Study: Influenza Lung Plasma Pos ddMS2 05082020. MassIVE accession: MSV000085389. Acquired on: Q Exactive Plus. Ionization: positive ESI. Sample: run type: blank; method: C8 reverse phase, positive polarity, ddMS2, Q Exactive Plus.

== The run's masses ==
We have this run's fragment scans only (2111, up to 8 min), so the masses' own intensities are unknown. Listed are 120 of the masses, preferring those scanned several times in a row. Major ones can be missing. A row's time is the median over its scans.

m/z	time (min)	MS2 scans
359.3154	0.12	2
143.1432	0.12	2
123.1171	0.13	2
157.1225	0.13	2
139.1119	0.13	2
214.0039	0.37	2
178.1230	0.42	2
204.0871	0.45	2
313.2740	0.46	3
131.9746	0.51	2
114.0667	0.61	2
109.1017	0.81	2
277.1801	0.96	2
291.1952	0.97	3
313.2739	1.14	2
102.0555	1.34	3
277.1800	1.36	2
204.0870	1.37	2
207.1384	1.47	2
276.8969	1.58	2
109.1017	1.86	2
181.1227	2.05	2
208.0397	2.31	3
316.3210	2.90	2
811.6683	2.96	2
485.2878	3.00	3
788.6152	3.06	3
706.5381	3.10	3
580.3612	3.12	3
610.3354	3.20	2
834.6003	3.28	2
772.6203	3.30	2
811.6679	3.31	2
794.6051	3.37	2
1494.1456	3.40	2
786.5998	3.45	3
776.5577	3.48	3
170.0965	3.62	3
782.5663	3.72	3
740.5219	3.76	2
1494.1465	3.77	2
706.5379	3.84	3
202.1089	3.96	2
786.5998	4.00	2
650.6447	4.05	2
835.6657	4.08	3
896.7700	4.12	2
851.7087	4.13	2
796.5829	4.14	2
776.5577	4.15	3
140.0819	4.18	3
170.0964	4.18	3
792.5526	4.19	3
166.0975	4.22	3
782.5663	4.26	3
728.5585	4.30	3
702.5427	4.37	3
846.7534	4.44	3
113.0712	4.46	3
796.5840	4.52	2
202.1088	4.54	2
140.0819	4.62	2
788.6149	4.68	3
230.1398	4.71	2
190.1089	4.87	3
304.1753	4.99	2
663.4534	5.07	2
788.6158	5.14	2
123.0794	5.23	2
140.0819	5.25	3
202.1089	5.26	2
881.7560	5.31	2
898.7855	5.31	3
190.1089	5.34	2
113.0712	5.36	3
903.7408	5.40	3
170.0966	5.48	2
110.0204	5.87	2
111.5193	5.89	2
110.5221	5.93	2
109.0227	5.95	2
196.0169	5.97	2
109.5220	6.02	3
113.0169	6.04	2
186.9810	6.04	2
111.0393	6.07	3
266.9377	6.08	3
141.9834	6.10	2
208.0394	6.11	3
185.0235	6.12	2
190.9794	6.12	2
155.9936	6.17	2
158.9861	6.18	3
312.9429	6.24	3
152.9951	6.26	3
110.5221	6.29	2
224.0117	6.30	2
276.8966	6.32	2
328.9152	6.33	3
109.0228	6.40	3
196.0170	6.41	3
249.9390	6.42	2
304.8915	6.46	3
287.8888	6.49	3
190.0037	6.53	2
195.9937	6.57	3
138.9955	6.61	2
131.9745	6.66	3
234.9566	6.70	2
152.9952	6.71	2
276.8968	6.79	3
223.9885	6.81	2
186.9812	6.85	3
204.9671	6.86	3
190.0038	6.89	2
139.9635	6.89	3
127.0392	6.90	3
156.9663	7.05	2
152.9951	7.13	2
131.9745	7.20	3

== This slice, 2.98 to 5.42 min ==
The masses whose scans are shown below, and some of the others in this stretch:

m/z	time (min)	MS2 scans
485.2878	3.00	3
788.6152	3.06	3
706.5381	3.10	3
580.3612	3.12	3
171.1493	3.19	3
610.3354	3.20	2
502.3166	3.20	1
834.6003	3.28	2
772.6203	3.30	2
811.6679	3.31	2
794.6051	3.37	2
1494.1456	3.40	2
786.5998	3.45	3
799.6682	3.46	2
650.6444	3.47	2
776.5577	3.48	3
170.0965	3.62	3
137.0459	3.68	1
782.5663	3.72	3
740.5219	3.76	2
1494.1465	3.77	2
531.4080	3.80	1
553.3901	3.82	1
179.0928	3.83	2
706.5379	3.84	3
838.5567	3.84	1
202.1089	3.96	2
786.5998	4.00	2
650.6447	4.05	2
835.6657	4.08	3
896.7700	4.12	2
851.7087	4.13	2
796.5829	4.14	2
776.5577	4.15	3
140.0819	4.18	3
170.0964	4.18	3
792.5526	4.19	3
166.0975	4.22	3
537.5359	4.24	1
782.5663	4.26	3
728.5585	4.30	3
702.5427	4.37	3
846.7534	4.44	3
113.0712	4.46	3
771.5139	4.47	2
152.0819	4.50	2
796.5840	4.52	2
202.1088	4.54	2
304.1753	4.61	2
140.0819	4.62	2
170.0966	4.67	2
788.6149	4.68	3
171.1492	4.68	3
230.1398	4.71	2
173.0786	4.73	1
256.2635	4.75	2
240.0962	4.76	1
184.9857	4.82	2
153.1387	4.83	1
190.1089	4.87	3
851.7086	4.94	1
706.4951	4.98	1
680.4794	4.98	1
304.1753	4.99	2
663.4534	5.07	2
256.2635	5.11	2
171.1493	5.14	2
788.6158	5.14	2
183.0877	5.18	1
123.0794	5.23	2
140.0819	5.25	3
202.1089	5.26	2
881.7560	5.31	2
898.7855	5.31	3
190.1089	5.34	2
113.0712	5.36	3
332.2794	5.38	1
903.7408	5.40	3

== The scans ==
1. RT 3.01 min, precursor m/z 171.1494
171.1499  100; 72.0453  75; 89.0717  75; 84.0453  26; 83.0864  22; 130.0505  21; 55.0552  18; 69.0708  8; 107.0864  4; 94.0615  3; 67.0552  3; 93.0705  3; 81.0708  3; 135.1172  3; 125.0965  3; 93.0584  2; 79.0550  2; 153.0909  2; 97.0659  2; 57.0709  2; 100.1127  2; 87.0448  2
C9H19N2O+; most likely C9H18N2O as [M+H]+. No structure assigned. (p = 0.92).
Peaks:
- 171.1499: C9H19N2O+ precursor
- 107.0864: C8H11+
- 89.0717: C3H9N2O+ loss of C6H10
- 84.0453: C4H6NO+ loss of C5H13N
- 83.0864: C6H11+ loss of C3H8N2O
- 72.0453: C3H6NO+ loss of C6H13N
- 69.0708: C5H9+ loss of C4H10N2O
- 55.0552: C4H7+ loss of C5H12N2O

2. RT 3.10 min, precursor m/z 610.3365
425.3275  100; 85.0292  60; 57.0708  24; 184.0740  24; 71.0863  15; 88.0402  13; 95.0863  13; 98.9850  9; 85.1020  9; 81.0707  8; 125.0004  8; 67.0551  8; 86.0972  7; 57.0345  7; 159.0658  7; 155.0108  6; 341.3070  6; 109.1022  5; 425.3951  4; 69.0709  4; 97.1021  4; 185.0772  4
Tentatively the lipid PS 22:1;O (C28H52NO11P, [M+H]+). (p = 0.85).
Peaks:
- 425.3275: C25H45O5+ loss of C3H8NO6P
- 341.3070: C21H41O3+
- 184.0740: C5H15NO4P+
- 159.0658: C7H11O4+
- 155.0108: C3H8O5P+
- 125.0004: C2H6O4P+
- 109.1022: C8H13+
- 98.9850: H4O4P+
- 97.1021: C7H13+
- 95.0863: C7H11+
- 88.0402: C3H6NO2+
- 86.0972: C5H12N+
- 85.1020: C6H13+
- 85.0292: C4H5O2+
- 81.0707: C6H9+
- 71.0863: C5H11+
- 69.0709: C5H9+
- 67.0551: C5H7+
- 57.0708: C4H9+
- 57.0345: C3H5O+

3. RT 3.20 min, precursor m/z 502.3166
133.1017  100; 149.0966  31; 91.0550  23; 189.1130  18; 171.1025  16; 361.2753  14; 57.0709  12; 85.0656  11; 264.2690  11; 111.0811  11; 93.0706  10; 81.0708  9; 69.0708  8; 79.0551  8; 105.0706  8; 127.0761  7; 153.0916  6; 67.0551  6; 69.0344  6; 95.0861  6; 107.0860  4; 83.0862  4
Likely CCCc1ccc(C2OC(C(O)CO)C3OC(c4ccc(CCC)cc4)OC(CCC)C3O2)cc1 (C29H40O6, [M+NH4]+). (p = 0.79). Class: Benzene and substituted derivatives.
Peaks:
- 361.2753: C23H37O3+ loss of C6H7NO3
- 189.1130: C9H17O4+
- 171.1025: C9H15O3+
- 153.0916: C9H13O2+
- 149.0966: C10H13O+
- 133.1017: C10H13+
- 127.0761: C7H11O2+
- 111.0811: C7H11O+
- 107.0860: C8H11+
- 105.0706: C8H9+
- 95.0861: C7H11+
- 93.0706: C7H9+
- 91.0550: C7H7+ benzyl/tropylium
- 85.0656: C5H9O+
- 81.0708: C6H9+
- 79.0551: C6H7+
- 69.0708: C5H9+
- 69.0344: C4H5O+
- 67.0551: C5H7+
- 57.0709: C4H9+
Structure candidates for C29H40O6 [M+NH4]+, most likely first:
- CCCc1ccc(C2OC(C(O)CO)C3OC(c4ccc(CCC)cc4)OC(CCC)C3O2)cc1: 0.79
- not listed: 0.21

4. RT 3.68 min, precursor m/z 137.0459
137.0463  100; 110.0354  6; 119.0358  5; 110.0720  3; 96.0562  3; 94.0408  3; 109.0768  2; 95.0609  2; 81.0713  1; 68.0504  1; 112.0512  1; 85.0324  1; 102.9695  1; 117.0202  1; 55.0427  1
[M+H]+ of C5H4N4O; best candidate, uncertain: Hypoxanthine, Oc1ncnc2nc[nH]c12.

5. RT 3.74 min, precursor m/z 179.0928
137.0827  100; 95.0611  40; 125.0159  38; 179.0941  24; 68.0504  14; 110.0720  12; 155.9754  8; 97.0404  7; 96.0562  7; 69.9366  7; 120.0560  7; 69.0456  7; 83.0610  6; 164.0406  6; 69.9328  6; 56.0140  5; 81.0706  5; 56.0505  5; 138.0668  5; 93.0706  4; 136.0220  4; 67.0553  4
C8H11N4O+; most likely C8H10N4O as [M+H]+. No structure assigned. (p = 0.88). Class: Azoles.
Peaks:
- 179.0941: C8H11N4O+ precursor
- 138.0668: C6H8N3O+ loss of C2H3N
- 137.0827: C6H9N4+ loss of C2H2O
- 120.0560: C6H6N3+ loss of C2H5NO
- 110.0720: C5H8N3+ loss of C3H3NO
- 97.0404: C4H5N2O+ loss of C4H6N2
- 96.0562: C4H6N3+ loss of C4H5NO
- 95.0611: C5H7N2+ loss of C3H4N2O
- 83.0610: C4H7N2+ loss of C4H4N2O
- 81.0706: C6H9+ loss of C2H2N4O
- 69.0456: C3H5N2+ loss of C5H6N2O
- 68.0504: C4H6N+ loss of C4H5N3O
- 56.0505: C3H6N+ loss of C5H5N3O
- 56.0140: C2H2NO+ loss of C6H9N3
Structure candidates for C8H10N4O [M+H]+, most likely first:
- 5-methyl-3-[(4-methylpyrazol-1-yl)methyl]-1,2,4-oxadiazole, Cc1cnn(Cc2noc(C)n2)c1: 0.11
- 5-methyl-3-[(5-methylpyrazol-1-yl)methyl]-1,2,4-oxadiazole, Cc1nc(Cn2nccc2C)no1: 0.05
- 5-methyl-3-[(3-methylpyrazol-1-yl)methyl]-1,2,4-oxadiazole, Cc1ccn(Cc2noc(C)n2)n1: 0.04
- not listed: 0.80

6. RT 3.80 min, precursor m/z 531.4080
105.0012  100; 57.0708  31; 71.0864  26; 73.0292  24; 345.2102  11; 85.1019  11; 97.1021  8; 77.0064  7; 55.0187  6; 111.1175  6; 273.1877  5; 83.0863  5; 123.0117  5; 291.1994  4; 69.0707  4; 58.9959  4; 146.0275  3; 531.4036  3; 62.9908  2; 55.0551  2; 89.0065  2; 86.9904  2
C30H58O5S, [M+H]+: CCCCCCCCCCCCOC(=O)CCSCCC(=O)OCCCCCCC(O)CCCCC or an isomer (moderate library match). Branching and double-bond position are not determined by this spectrum. (Organic acids and derivatives / Carboxylic acids and derivatives).
Peaks:
- 345.2102: C18H33O4S+ loss of C12H26O
- 273.1877: C18H25O2+
- 123.0117: C3H7O3S+
- 111.1175: C8H15+
- 105.0012: C3H5O2S+
- 97.1021: C7H13+
- 89.0065: C3H5OS+
- 85.1019: C6H13+
- 83.0863: C6H11+
- 77.0064: C2H5OS+
- 73.0292: C3H5O2+
- 71.0864: C5H11+

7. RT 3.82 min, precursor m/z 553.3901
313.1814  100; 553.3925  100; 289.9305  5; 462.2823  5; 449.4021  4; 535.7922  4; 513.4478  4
Appears at about the same time as scan 6, and the two masses fit one molecule, C30H58O5S, as [M+H]+ there and [M+Na]+ here. So this ion is probably C30H58NaO5S+.

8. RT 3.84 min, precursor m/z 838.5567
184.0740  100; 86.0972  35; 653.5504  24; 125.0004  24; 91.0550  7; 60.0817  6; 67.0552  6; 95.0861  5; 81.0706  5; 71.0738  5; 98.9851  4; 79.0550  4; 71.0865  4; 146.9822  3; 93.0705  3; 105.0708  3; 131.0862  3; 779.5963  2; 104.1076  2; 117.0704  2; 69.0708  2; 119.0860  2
Tentative composition C44H82NNaO10P+. Another ion of the same compound would help confirm this. (p = 0.83).
Peaks:
- 95.0861: C7H11+
- 91.0550: C7H7+
- 86.0972: C5H12N+
- 81.0706: C6H9+
- 67.0552: C5H7+
- 60.0817: C3H10N+

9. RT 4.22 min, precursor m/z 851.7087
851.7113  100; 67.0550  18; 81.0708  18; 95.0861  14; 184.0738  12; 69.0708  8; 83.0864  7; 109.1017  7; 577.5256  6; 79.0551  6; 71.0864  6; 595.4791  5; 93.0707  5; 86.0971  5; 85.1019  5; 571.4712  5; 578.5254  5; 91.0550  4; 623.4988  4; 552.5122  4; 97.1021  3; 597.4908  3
Fragments with one fitting formula: 109.1017 C8H13+, 97.1021 C7H13+, 95.0861 C7H11+, 93.0707 C7H9+, 91.0550 C7H7+, 86.0971 C5H12N+, 85.1019 C6H13+, 83.0864 C6H11+, 81.0708 C6H9+, 79.0551 C6H7+, 71.0864 C5H11+, 69.0708 C5H9+, 67.0550 C5H7+. Commonly read as 91.0550 (benzyl or tropylium), though other structures fit.

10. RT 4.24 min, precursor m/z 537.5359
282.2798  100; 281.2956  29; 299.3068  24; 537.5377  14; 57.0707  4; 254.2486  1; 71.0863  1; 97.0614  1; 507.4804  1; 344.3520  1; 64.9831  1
Likely N-[2-(hexadecanoylamino)ethyl]hexadecanamide, CCCCCCCCCCCCCCCC(=O)NCCNC(=O)CCCCCCCCCCCCCCC or a close isomer (C34H68N2O2, [M+H]+). (p = 0.73). Class: Fatty Acyls.
Peaks:
- 537.5377: C34H69N2O2+ precursor
- 299.3068: C18H39N2O+
- 282.2798: C18H36NO+

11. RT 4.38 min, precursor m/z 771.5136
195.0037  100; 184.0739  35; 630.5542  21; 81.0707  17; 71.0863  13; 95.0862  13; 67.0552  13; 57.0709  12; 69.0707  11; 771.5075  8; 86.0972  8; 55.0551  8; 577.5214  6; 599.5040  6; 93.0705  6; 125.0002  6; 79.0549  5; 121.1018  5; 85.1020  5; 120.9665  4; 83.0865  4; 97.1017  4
Fragments with one fitting formula: 95.0862 C7H11+, 93.0705 C7H9+, 86.0972 C5H12N+, 81.0707 C6H9+, 79.0549 C6H7+, 71.0863 C5H11+, 69.0707 C5H9+, 67.0552 C5H7+, 57.0709 C4H9+, 55.0551 C4H7+.

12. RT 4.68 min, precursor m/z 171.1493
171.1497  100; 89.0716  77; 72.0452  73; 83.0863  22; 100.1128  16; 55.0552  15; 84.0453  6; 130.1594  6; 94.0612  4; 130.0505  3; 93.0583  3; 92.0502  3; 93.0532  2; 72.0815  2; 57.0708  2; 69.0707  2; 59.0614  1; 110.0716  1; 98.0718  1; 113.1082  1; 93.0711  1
[M+H]+ of C9H18N2O; best candidate, uncertain: 3-Cyclohexyl-1,1-dimethylurea, CN(C)C(=O)NC1CCCCC1. (p = 0.52).
Peaks:
- 171.1497: C9H19N2O+ precursor
- 100.1128: C6H14N+ loss of C3H5NO
- 89.0716: C3H9N2O+ loss of C6H10
- 84.0453: C4H6NO+ loss of C5H13N
- 83.0863: C6H11+ loss of C3H8N2O
- 72.0452: C3H6NO+ loss of C6H13N
- 55.0552: C4H7+ loss of C5H12N2O
Structure candidates for C9H18N2O [M+H]+, most likely first:
- 3-Cyclohexyl-1,1-dimethylurea, CN(C)C(=O)NC1CCCCC1: 0.52
- not listed: 0.48

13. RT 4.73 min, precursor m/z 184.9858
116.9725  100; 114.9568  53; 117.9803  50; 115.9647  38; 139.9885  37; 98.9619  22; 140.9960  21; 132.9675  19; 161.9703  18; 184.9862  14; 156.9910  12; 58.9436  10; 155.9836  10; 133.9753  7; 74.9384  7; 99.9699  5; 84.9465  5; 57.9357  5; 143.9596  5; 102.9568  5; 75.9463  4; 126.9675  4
Likely inorganic or metal-containing ion. (p = 0.80)

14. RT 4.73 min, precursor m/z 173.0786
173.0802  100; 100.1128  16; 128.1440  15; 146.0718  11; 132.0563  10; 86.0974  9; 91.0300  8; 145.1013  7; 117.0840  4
Unassigned.

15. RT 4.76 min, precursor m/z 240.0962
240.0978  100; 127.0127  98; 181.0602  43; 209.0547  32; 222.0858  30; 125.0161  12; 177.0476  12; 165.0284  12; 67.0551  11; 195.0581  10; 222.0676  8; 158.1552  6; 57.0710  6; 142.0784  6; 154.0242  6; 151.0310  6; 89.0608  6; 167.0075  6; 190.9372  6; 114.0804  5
Tentative composition C13H17ClNO+. What was isolated is the M+2 isotope of that ion.

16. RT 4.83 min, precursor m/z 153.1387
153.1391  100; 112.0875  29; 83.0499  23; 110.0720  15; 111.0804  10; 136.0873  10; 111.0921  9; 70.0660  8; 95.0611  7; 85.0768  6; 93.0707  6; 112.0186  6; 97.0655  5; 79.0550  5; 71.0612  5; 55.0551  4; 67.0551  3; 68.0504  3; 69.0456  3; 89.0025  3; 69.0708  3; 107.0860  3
Tentative composition C9H17N2+. This scan alone may not settle the call.

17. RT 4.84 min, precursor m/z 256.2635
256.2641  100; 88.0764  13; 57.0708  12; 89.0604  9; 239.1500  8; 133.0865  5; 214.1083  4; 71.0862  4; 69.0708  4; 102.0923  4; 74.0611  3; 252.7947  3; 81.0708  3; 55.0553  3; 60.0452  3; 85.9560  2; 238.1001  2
Likely Palmitamide, CCCCCCCCCCCCCCCC(N)=O or a close isomer (C16H33NO, [M+H]+). (p = 0.83). Class: Fatty Acyls.
Peaks:
- 256.2641: C16H34NO+ precursor
- 102.0923: C5H12NO+ loss of C11H22
- 88.0764: C4H10NO+ loss of C12H24
- 81.0708: C6H9+
- 74.0611: C3H8NO+ loss of C13H26
- 71.0862: C5H11+ loss of C11H23NO
- 69.0708: C5H9+ loss of C11H25NO
- 60.0452: C2H6NO+ loss of C14H28
- 57.0708: C4H9+ loss of C12H25NO
- 55.0553: C4H7+

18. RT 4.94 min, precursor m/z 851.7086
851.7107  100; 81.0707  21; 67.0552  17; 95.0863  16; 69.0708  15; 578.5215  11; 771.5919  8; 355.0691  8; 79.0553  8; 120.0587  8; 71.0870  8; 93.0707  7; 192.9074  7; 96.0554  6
C53H96NaO6+; most likely C53H96O6 as [M+Na]+. No structure assigned. (p = 0.87). Class: Glycerolipids. This scan alone may not settle the call.
Peaks:
- 851.7107: C53H96NaO6+ precursor
- 120.0587: C8H8O+•
- 95.0863: C7H11+
- 93.0707: C7H9+
- 81.0707: C6H9+
- 79.0553: C6H7+
- 71.0870: C5H11+
- 69.0708: C5H9+
- 67.0552: C5H7+

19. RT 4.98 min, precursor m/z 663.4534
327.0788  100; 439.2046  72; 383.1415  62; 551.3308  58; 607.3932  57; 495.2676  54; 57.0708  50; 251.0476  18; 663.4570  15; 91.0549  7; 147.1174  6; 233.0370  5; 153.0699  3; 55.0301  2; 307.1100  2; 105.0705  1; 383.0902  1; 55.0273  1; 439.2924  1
Losses from the precursor: C4H8 to 607.3932. Fragments with one fitting formula: 147.1174 C11H15+, 91.0549 C7H7+, 57.0708 C4H9+. Candidate ion formulas, none certain: C44H59N2O3+, score 0.13.

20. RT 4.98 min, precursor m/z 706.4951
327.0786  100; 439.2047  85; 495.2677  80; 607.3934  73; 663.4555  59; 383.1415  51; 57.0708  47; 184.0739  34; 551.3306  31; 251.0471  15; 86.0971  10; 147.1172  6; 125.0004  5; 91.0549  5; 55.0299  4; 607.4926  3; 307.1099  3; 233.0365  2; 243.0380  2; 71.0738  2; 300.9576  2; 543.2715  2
Fragments with one fitting formula: 147.1172 C11H15+, 91.0549 C7H7+, 86.0971 C5H12N+, 57.0708 C4H9+.

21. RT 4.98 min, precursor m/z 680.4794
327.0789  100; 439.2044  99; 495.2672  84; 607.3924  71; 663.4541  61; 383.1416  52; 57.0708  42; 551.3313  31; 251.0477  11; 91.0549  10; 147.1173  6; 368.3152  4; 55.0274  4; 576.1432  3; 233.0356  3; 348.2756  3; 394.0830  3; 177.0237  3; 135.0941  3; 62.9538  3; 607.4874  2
Likely Tris(2,4-di-tert-butylphenyl)phosphate, CC(C)(C)c1ccc(OP(=O)(Oc2ccc(C(C)(C)C)cc2C(C)(C)C)Oc2ccc(C(C)(C)C)cc2C(C)(C)C)c(C(C)(C)C)c1 (C42H63O4P, [M+NH4]+). (p = 0.71). Class: Organic phosphoric acids and derivatives.
Peaks:
- 551.3313: C34H48O4P+ loss of C8H19N
- 495.2672: C30H40O4P+ loss of C12H27N
- 439.2044: C26H32O4P+
- 383.1416: C22H24O4P+
- 327.0789: C18H16O4P+
- 251.0477: C12H12O4P+
- 147.1173: C11H15+
- 91.0549: C7H7+
- 57.0708: C4H9+
Structure candidates for C42H63O4P [M+NH4]+, most likely first:
- Tris(2,4-di-tert-butylphenyl)phosphate, CC(C)(C)c1ccc(OP(=O)(Oc2ccc(C(C)(C)C)cc2C(C)(C)C)Oc2ccc(C(C)(C)C)cc2C(C)(C)C)c(C(C)(C)C)c1: 0.71
- not listed: 0.29

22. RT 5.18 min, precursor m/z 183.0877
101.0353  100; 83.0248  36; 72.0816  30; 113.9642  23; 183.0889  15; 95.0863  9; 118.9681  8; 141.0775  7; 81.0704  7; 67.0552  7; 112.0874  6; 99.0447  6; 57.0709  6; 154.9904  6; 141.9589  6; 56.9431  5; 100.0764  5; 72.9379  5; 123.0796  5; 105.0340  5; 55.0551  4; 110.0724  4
Candidate ion formulas, none certain: C7H11N4O2+, score 0.63. The first would be C7H10N4O2 as [M+H]+. Under C7H11N4O2+: assigned ions: 141.0775 C5H9N4O+, 112.0874 C5H10N3+, 110.0724 C5H8N3+, 101.0353 C3H5N2O2+, 100.0764 C5H10NO+, 99.0447 C5H7O2+, 83.0248 C3H3N2O+, 72.0816 C4H10N+, 67.0552 C5H7+, 57.0709 C4H9+, 55.0551 C4H7+.

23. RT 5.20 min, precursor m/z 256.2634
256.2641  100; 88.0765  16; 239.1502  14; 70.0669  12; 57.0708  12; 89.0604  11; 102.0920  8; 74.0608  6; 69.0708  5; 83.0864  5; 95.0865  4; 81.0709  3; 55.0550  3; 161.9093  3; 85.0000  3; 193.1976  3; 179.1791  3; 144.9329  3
[M+H]+ of C16H33NO; a weak lead is Palmitamide, CCCCCCCCCCCCCCCC(N)=O or something close to it. (p = 0.56). Class: Fatty Acyls.
Peaks:
- 256.2641: C16H34NO+ precursor
- 102.0920: C5H12NO+ loss of C11H22
- 95.0865: C7H11+
- 88.0765: C4H10NO+ loss of C12H24
- 83.0864: C6H11+ loss of C10H23NO
- 81.0709: C6H9+
- 74.0608: C3H8NO+ loss of C13H26
- 69.0708: C5H9+ loss of C11H25NO
- 57.0708: C4H9+ loss of C12H25NO
- 55.0550: C4H7+

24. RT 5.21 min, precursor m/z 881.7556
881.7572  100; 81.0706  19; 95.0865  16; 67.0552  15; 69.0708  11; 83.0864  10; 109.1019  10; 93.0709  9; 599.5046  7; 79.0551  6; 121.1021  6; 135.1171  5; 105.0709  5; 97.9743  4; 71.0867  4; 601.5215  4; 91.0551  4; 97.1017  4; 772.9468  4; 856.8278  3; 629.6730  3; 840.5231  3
Fragments with one fitting formula: 135.1171 C10H15+, 121.1021 C9H13+, 109.1019 C8H13+, 105.0709 C8H9+, 97.1017 C7H13+, 95.0865 C7H11+, 93.0709 C7H9+, 91.0551 C7H7+, 83.0864 C6H11+, 81.0706 C6H9+, 79.0551 C6H7+, 69.0708 C5H9+, 67.0552 C5H7+. Commonly read as 91.0551 (benzyl or tropylium), though other structures fit.

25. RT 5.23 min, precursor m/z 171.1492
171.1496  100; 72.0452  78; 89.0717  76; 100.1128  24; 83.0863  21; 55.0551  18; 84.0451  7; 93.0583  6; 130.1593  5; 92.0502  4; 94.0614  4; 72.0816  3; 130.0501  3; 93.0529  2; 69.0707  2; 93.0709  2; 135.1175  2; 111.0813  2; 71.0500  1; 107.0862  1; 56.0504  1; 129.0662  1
C9H19N2O+; most likely C9H18N2O as [M+H]+. No structure assigned. (p = 0.89).
Peaks:
- 171.1496: C9H19N2O+ precursor
- 100.1128: C6H14N+ loss of C3H5NO
- 92.0502: C6H6N+
- 89.0717: C3H9N2O+ loss of C6H10
- 84.0451: C4H6NO+ loss of C5H13N
- 83.0863: C6H11+ loss of C3H8N2O
- 72.0816: C4H10N+ loss of C5H9NO
- 72.0452: C3H6NO+ loss of C6H13N
- 55.0551: C4H7+ loss of C5H12N2O
Structure candidates for C9H18N2O [M+H]+, most likely first:
- 3-Cyclohexyl-1,1-dimethylurea, CN(C)C(=O)NC1CCCCC1: 0.24
- not listed: 0.76

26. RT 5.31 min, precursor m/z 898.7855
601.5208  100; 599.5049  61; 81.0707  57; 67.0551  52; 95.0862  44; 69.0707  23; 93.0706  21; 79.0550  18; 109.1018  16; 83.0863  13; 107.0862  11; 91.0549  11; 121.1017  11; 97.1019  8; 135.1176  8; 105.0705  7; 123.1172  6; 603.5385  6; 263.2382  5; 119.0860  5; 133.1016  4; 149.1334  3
Lipid: TG 54:5 (C57H100O6, [M+NH4]+). Only the total of carbons and double bonds is known.
Peaks:
- 603.5385: C39H71O4+
- 601.5208: C39H69O4+
- 599.5049: C39H67O4+
- 263.2382: C18H31O+
- 135.1176: C10H15+
- 133.1016: C10H13+
- 123.1172: C9H15+
- 121.1017: C9H13+
- 119.0860: C9H11+
- 109.1018: C8H13+
- 107.0862: C8H11+
- 105.0705: C8H9+
- 97.1019: C7H13+
- 95.0862: C7H11+
- 93.0706: C7H9+
- 91.0549: C7H7+
- 83.0863: C6H11+
- 81.0707: C6H9+
- 79.0550: C6H7+
- 69.0707: C5H9+
- 67.0551: C5H7+

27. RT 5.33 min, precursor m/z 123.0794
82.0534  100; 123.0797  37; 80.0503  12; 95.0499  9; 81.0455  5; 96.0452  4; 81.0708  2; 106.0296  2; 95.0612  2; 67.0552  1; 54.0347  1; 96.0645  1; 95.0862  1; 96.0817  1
Fragments with one fitting formula: 95.0499 C6H7O+, 80.0503 C5H6N+.

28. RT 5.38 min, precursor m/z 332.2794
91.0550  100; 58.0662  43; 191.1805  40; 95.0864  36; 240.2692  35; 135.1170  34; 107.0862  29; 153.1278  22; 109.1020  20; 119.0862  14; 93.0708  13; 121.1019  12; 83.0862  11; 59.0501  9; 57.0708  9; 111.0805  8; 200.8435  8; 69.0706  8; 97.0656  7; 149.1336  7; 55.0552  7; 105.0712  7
Fragments with one fitting formula: 121.1019 C9H13+, 119.0862 C9H11+, 109.1020 C8H13+, 107.0862 C8H11+, 105.0712 C8H9+, 97.0656 C6H9O+, 95.0864 C7H11+, 93.0708 C7H9+, 91.0550 C7H7+, 83.0862 C6H11+, 69.0706 C5H9+, 59.0501 C3H7O+, 57.0708 C4H9+, 55.0552 C4H7+. Commonly read as 91.0550 (benzyl or tropylium), though other structures fit.

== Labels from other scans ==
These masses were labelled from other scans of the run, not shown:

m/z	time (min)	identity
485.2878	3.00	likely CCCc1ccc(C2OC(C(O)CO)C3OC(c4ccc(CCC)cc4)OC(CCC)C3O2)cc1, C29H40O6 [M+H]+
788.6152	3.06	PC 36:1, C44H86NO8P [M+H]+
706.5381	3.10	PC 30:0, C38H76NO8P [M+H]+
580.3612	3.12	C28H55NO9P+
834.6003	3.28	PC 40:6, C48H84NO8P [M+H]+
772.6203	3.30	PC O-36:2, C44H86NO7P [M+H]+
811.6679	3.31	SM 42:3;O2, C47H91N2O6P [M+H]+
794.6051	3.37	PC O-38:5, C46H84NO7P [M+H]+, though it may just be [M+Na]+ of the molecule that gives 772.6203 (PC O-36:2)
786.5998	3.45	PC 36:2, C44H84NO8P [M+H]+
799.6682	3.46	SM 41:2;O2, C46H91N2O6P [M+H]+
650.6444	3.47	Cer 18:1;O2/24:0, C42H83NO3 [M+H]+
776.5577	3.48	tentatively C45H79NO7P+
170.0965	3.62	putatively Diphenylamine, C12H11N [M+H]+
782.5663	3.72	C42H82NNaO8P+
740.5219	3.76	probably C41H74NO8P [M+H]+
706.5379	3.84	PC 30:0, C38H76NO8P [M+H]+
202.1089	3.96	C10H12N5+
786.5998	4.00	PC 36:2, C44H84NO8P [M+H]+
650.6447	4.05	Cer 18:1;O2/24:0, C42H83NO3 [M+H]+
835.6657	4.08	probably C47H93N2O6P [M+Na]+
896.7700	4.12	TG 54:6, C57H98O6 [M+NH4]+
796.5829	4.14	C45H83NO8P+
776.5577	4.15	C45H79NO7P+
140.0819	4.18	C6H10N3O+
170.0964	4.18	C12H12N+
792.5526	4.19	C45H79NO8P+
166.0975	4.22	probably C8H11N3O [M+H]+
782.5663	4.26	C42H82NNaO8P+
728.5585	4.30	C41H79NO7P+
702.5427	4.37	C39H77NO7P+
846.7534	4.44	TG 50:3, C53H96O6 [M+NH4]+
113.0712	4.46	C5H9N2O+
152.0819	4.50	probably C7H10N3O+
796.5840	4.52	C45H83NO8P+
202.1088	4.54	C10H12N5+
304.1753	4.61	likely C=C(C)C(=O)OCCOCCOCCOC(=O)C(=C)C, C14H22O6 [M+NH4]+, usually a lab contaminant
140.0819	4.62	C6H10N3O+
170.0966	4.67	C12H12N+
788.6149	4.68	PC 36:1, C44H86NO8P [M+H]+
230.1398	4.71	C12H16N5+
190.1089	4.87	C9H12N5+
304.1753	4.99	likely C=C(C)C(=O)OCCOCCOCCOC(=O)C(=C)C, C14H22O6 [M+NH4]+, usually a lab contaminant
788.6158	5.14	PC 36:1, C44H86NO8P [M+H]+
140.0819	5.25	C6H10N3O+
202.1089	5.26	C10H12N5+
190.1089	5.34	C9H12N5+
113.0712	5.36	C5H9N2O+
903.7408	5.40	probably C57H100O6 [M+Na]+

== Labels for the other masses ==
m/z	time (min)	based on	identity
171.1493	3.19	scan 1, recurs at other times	probably C9H18N2O [M+H]+ (perhaps background, or a peak's tail)
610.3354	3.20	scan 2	tentatively PS 22:1;O, C28H52NO11P [M+H]+
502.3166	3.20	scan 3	likely CCCc1ccc(C2OC(C(O)CO)C3OC(c4ccc(CCC)cc4)OC(CCC)C3O2)cc1, C29H40O6 [M+NH4]+
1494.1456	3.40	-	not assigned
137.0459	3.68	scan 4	tentatively Hypoxanthine, C5H4N4O [M+H]+
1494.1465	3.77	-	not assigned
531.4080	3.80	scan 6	tentatively CCCCCCCCCCCCOC(=O)CCSCCC(=O)OCCCCCCC(O)CCCCC or an isomer, C30H58O5S [M+H]+, usually a lab contaminant
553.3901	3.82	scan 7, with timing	probably [M+Na]+ of the molecule that gives 531.4080 (tentatively CCCCCCCCCCCCOC(=O)CCSCCC(=O)OCCCCCCC(O)CCCCC or an isomer), usually a lab contaminant
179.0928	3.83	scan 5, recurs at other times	probably C8H10N4O [M+H]+ (perhaps background, or a peak's tail)
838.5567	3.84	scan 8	tentatively C44H82NNaO10P+
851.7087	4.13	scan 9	not assigned
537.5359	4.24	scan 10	likely N-[2-(hexadecanoylamino)ethyl]hexadecanamide or an isomer, C34H68N2O2 [M+H]+, usually a lab contaminant
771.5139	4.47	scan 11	not assigned
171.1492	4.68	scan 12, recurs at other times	tentatively 3-Cyclohexyl-1,1-dimethylurea, C9H18N2O [M+H]+ (perhaps background, or a peak's tail)
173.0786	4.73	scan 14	not assigned
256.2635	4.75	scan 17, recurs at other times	likely Palmitamide or an isomer, C16H33NO [M+H]+, usually a lab contaminant (perhaps background, or a peak's tail)
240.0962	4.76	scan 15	perhaps an isotope peak of C13H17ClNO+
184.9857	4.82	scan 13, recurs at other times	probably an inorganic or metal-containing ion (perhaps background, or a peak's tail)
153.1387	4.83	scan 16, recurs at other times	tentatively C9H17N2+ (perhaps background, or a peak's tail)
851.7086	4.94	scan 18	probably C53H96O6 [M+Na]+
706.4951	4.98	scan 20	not assigned
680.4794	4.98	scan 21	likely Tris(2,4-di-tert-butylphenyl)phosphate, C42H63O4P [M+NH4]+, usually a lab contaminant
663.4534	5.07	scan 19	not assigned
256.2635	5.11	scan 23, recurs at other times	tentatively Palmitamide or an isomer, C16H33NO [M+H]+, usually a lab contaminant (perhaps background, or a peak's tail)
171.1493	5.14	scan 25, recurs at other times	probably C9H18N2O [M+H]+ (perhaps background, or a peak's tail)
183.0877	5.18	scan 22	not assigned
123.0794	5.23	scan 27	not assigned
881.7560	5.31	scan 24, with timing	probably [M+H]+ of the molecule that gives 898.7855 (TG 54:5)
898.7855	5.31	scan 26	TG 54:5, C57H100O6 [M+NH4]+
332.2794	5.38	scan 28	not assigned

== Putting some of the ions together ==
- At 3.80 min, 2 masses probably come from one molecule, tentatively CCCCCCCCCCCCOC(=O)CCSCCC(=O)OCCCCCCC(O)CCCCC or an isomer (C30H58O5S), usually a lab contaminant: 531.4080 [M+H]+ and 553.3901 [M+Na]+.
- At 5.31 min, 2 masses probably come from one molecule, TG 54:5 (C57H100O6): 898.7855 [M+NH4]+ and 881.7560 [M+H]+.